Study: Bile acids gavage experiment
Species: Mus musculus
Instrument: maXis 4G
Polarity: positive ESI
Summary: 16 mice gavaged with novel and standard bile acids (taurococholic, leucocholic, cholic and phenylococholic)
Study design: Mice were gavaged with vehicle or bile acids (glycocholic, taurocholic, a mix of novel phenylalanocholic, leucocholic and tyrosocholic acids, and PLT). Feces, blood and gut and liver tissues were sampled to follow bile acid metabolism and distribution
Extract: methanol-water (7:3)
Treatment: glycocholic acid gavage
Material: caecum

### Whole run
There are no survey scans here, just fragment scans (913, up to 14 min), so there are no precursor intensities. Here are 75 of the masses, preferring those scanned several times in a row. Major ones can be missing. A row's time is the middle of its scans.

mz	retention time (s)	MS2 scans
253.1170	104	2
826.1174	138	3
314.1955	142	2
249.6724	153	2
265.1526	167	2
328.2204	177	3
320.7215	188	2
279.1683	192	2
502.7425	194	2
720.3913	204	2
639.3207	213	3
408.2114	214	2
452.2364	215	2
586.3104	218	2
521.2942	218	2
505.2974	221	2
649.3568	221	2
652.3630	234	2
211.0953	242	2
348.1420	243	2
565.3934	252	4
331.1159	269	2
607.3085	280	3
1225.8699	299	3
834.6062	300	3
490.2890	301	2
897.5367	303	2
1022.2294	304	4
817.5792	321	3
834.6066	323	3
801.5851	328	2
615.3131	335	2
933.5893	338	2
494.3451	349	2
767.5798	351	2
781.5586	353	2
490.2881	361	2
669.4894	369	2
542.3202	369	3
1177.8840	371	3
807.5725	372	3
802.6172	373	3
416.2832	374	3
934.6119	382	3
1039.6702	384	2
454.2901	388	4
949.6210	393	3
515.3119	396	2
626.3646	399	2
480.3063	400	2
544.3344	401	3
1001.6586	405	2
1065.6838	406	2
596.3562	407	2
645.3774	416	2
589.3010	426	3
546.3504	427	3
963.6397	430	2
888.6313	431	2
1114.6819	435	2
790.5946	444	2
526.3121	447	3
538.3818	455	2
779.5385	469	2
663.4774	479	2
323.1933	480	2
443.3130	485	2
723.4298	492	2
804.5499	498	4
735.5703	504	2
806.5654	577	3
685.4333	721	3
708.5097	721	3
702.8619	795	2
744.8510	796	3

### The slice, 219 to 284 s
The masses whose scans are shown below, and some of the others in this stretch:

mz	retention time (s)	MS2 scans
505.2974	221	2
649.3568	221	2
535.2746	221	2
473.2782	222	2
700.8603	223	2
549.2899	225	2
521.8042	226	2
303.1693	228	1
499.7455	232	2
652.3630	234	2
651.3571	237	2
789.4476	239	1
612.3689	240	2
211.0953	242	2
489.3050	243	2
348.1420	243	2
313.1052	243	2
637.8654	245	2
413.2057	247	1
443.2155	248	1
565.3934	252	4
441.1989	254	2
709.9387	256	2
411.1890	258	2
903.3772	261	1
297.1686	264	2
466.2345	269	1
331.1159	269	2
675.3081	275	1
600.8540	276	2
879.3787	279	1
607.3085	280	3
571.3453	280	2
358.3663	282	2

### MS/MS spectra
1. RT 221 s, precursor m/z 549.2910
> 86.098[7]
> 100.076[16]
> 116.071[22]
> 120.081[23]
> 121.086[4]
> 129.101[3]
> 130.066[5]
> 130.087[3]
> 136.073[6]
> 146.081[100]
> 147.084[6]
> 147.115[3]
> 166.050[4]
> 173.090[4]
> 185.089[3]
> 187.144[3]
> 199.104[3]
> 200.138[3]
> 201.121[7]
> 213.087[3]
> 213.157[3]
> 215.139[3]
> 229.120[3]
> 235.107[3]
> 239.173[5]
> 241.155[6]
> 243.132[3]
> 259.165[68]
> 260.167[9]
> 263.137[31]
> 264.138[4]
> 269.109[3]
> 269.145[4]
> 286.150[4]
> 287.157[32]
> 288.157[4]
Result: Best ion formula, uncertain: C27H41N4O8+. Confidence 0.63.
Peak assignments: 100.076 C5H10NO+ | 116.071 C5H10NO2+ | 120.081 C8H10N+ | 146.081 C6H12NO3+ | 241.155 C12H21N2O3+ | 259.165 C12H23N2O4+ | 263.137 C14H19N2O3+ | 269.145 C8H21N4O6+ | 287.157 C8H23N4O7+

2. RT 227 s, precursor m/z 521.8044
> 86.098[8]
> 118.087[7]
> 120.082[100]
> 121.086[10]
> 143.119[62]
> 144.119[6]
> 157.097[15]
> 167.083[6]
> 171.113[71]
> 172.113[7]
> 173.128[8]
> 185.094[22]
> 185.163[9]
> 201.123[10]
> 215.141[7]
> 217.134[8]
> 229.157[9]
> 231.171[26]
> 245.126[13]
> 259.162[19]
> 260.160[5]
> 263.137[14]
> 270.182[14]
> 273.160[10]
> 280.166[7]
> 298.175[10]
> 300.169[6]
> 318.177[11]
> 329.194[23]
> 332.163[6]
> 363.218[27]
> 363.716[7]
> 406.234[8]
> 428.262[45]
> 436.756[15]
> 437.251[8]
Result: Small ions: 172.113 C12H14N+, 143.119 C7H15N2O+, 120.082 C8H10N+, 118.087 C5H12NO2+.

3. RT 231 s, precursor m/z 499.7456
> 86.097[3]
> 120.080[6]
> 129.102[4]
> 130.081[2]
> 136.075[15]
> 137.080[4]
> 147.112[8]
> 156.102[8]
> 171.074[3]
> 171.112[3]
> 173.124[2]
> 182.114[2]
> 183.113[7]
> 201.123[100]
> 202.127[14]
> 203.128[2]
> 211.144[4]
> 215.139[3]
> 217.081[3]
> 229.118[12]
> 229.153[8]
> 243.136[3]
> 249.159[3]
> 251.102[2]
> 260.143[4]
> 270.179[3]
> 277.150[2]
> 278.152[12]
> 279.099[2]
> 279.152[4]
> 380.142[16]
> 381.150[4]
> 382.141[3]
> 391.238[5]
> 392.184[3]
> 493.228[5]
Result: Small ions: 147.112 C6H15N2O2+, 120.080 C8H10N+.

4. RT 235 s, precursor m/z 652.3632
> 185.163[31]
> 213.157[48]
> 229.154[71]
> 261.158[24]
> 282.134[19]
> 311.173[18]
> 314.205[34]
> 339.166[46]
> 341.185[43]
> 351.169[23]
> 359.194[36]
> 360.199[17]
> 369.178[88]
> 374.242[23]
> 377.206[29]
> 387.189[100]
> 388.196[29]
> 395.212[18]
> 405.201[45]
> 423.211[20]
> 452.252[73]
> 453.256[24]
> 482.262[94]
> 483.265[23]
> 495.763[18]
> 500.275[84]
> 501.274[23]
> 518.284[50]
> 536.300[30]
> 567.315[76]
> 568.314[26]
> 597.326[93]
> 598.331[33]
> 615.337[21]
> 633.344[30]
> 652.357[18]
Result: Best ion formula, uncertain: C32H51N4O10+. The selected precursor is its M+1 isotope peak. Confidence 0.65.

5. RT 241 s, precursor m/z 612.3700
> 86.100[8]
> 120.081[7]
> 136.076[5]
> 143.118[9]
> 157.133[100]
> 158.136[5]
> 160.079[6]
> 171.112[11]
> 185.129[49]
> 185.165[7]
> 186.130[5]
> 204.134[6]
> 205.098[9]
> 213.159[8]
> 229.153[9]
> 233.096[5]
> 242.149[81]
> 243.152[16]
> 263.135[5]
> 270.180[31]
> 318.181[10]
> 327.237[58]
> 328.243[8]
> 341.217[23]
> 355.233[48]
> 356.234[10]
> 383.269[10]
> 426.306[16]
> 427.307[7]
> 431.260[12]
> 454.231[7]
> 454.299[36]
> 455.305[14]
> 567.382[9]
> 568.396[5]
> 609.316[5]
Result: Best ion formula, uncertain: C28H50N7O8+. This scan alone may not settle the call. Confidence 0.64.
Peak assignments: 120.081 C8H10N+ | 136.076 C8H10NO+ | 143.118 C7H15N2O+ | 157.133 C8H17N2O+ | 171.112 C8H15N2O2+ | 185.129 C9H17N2O2+ | 185.165 C10H21N2O+ | 204.134 C8H18N3O3+ | 205.098 C11H13N2O2+ | 213.159 C11H21N2O2+ | 233.096 C17H13O+ | 242.149 C11H20N3O3+ | 263.135 C9H19N4O5+ | 318.181 C17H24N3O3+ | 383.269 C24H35N2O2+ | 431.260 C18H35N6O6+ | 454.299 C17H40N7O7+

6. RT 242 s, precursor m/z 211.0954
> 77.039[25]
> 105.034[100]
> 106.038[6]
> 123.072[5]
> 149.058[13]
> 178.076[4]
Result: Likely 2-(2-Hydroxyethoxy)ethyl benzoate, O=C(OCCOCCO)c1ccccc1 (C11H14O4, [M+H]+). Confidence 0.74. Class: Benzene and substituted derivatives.
Peak assignments: 77.039 C6H5+ phenyl | 105.034 C7H5O+ benzoyl
Candidates for C11H14O4 [M+H]+, with the chance of each: 2-(2-Hydroxyethoxy)ethyl benzoate, O=C(OCCOCCO)c1ccccc1, p=0.74 | not listed, p=0.26

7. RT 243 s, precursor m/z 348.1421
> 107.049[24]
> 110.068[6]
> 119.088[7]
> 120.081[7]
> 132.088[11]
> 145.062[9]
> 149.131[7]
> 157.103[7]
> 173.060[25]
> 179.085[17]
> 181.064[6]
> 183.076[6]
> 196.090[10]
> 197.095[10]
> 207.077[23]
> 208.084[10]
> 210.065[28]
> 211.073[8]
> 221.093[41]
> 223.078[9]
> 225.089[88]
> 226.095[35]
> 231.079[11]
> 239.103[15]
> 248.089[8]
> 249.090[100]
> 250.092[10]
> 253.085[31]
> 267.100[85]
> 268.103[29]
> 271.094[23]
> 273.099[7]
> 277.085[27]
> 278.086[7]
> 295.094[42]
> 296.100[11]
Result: The ion is C18H22NO6+. This scan alone may not settle the call.

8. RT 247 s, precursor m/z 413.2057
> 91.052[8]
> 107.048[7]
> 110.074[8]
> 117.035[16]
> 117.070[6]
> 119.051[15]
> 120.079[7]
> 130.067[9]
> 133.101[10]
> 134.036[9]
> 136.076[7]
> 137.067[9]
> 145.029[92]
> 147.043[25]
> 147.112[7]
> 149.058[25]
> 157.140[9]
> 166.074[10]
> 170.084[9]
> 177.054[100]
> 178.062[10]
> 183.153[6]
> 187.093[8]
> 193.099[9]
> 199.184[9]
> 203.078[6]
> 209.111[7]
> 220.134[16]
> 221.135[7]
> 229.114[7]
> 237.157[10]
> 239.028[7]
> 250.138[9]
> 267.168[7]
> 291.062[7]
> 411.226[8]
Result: Likely formula C23H28N2O5 ([M+H]+, ion C23H29N2O5+). Confidence 0.80.
Peak assignments: 117.070 C9H9+ | 133.101 C10H13+ | 136.076 C8H10NO+ | 145.029 C9H5O2+ | 166.074 C8H10N2O2+• | 177.054 C10H9O3+ | 178.062 C10H10O3+• | 220.134 C13H18NO2+
Candidates for C23H28N2O5 [M+H]+, with the chance of each: COc1cc(C=CC(=O)NCCCCNC(=O)CCc2ccc(O)cc2)ccc1O (in silico), p=0.12 | not listed, p=0.88

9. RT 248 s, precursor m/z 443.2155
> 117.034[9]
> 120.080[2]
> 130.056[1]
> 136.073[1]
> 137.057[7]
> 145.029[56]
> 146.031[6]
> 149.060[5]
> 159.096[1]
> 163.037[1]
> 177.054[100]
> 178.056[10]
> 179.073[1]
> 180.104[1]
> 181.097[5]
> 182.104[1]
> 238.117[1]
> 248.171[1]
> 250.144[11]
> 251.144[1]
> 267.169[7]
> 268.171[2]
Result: The ion is C24H31N2O6+. Confidence 0.95.
Peak assignments: 117.034 C8H5O+ | 145.029 C9H5O2+ | 149.060 C9H9O2+ | 177.054 C10H9O3+ | 181.097 C9H13N2O2+ | 250.144 C14H20NO3+ | 267.169 C14H23N2O3+

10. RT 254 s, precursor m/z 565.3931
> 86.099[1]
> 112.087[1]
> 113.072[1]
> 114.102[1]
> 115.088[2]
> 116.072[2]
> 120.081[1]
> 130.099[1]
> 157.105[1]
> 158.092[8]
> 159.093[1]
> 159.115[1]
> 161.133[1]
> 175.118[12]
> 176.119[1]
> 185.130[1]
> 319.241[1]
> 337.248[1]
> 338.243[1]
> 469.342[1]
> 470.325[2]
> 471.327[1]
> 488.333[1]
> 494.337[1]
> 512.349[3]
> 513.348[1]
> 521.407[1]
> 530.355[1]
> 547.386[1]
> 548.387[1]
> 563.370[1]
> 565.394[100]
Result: Likely formula C30H52N4O6 ([M+H]+, ion C30H53N4O6+). Confidence 0.97. Class: Steroids and steroid derivatives.
Peak assignments: 112.087 C5H10N3+ | 113.072 C5H9N2O+ | 114.102 C5H12N3+ | 120.081 C8H10N+ | 158.092 C6H12N3O2+ | 161.133 C12H17+ | 175.118 C6H15N4O2+ | 337.248 C19H33N2O3+ | 338.243 C18H32N3O3+ | 469.342 C29H45N2O3+ | 494.337 C30H44N3O3+ | 512.349 C30H46N3O4+ | 521.407 C29H53N4O4+ | 547.386 C30H51N4O5+ | 565.394 precursor

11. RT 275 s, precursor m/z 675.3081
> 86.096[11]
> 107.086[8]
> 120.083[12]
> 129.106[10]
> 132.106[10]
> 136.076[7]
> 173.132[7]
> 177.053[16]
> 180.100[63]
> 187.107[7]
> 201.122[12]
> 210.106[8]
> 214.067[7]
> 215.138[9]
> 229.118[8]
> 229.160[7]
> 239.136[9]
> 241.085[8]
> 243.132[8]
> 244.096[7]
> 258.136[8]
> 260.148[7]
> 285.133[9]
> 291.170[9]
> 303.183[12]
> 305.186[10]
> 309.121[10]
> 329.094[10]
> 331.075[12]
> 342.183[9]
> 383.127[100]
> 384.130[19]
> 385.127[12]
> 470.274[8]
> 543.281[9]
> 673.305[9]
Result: Small ions: 173.132 C13H17+, 136.076 C8H10NO+, 107.086 C8H11+, 86.096 C5H12N+.

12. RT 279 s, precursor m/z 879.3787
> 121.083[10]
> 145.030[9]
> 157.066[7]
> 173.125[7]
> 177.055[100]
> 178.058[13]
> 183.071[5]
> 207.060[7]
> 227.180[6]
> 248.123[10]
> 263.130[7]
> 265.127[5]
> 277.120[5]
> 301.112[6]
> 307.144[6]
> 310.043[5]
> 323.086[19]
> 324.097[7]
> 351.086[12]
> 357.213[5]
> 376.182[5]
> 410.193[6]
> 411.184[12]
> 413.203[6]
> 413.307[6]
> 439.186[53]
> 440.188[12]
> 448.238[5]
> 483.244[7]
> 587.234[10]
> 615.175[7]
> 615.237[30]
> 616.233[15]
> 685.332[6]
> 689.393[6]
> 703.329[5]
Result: Best ion formula, uncertain: C48H55N4O12+. Confidence 0.74.
Peak assignments: 177.055 C10H9O3+ | 207.060 C6H11N2O6+ | 227.180 C17H23+ | 248.123 C9H18N3O5+ | 263.130 C16H15N4+ | 277.120 C14H17N2O4+ | 307.144 C19H19N2O2+ | 324.097 C17H14N3O4+ | 413.307 C27H41O3+ | 439.186 C24H27N2O6+ | 587.234 C28H35N4O10+ | 685.332 C36H49N2O11+

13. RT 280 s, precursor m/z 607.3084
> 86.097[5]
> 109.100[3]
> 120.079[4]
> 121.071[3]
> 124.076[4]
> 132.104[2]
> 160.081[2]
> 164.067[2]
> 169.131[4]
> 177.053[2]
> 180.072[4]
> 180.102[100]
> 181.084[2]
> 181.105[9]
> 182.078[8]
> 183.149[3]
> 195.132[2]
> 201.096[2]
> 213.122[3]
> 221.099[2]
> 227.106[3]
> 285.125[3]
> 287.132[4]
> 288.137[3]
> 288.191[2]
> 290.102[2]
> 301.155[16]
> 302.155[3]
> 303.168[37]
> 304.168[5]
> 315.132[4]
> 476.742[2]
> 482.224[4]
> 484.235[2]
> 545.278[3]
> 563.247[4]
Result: Likely formula C33H42N4O7 ([M+H]+, ion C33H43N4O7+). Confidence 0.74.
Peak assignments: 86.097 C5H12N+ | 180.102 C10H14NO2+ | 301.155 C17H21N2O3+

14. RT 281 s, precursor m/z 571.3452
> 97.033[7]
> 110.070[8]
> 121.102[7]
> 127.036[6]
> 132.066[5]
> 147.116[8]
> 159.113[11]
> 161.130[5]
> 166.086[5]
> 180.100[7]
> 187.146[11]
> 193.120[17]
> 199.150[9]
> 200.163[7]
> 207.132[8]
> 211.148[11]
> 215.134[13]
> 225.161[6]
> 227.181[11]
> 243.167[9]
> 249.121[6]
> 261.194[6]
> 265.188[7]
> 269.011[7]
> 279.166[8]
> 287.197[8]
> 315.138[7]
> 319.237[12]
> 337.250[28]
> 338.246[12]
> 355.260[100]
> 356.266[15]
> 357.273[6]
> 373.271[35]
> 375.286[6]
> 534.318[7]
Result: The ion is C30H51O10+. Some main peaks are unassigned, so the spectrum may be mixed.

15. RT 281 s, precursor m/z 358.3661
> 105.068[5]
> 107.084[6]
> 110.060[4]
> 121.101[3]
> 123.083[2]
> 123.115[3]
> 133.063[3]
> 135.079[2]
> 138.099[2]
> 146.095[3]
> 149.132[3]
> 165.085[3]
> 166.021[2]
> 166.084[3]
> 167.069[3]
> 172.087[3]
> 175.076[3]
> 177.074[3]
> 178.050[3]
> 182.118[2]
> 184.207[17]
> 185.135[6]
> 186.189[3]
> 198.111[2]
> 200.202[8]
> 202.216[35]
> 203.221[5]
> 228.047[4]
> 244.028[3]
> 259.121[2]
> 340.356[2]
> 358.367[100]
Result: The ion is C22H48NO2+. Confidence 0.97.
Peak assignments: 107.084 C8H11+ | 121.101 C9H13+ | 149.132 C11H17+ | 184.207 C12H26N+ | 200.202 C12H26NO+ | 202.216 C12H28NO+ | 340.356 C22H46NO+ | 358.367 precursor

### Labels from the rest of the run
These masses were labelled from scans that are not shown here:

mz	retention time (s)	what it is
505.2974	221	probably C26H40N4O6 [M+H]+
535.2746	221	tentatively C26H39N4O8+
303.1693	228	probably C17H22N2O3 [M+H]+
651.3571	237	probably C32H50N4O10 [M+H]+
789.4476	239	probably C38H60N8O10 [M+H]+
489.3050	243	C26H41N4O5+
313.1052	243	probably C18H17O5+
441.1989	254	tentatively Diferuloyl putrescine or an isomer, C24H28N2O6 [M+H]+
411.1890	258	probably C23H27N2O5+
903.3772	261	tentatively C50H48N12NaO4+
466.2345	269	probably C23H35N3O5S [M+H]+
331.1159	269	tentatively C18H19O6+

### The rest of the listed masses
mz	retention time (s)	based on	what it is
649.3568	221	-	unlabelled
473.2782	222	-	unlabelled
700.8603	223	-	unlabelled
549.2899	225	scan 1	tentatively C27H41N4O8+
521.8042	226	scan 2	unlabelled
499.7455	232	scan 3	unlabelled
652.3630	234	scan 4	perhaps an isotope peak of C32H51N4O10+
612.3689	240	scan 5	tentatively C28H50N7O8+
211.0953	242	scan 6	likely 2-(2-Hydroxyethoxy)ethyl benzoate, C11H14O4 [M+H]+, usually a lab contaminant
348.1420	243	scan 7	probably C18H22NO6+
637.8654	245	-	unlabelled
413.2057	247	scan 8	probably C23H28N2O5 [M+H]+
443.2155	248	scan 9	C24H31N2O6+
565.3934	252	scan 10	probably C30H52N4O6 [M+H]+
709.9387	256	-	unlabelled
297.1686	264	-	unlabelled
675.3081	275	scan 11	unlabelled
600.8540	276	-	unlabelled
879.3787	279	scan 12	tentatively C48H55N4O12+
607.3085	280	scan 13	probably C33H42N4O7 [M+H]+
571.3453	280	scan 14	probably C30H51O10+ (the spectrum may be mixed)
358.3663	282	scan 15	C22H48NO2+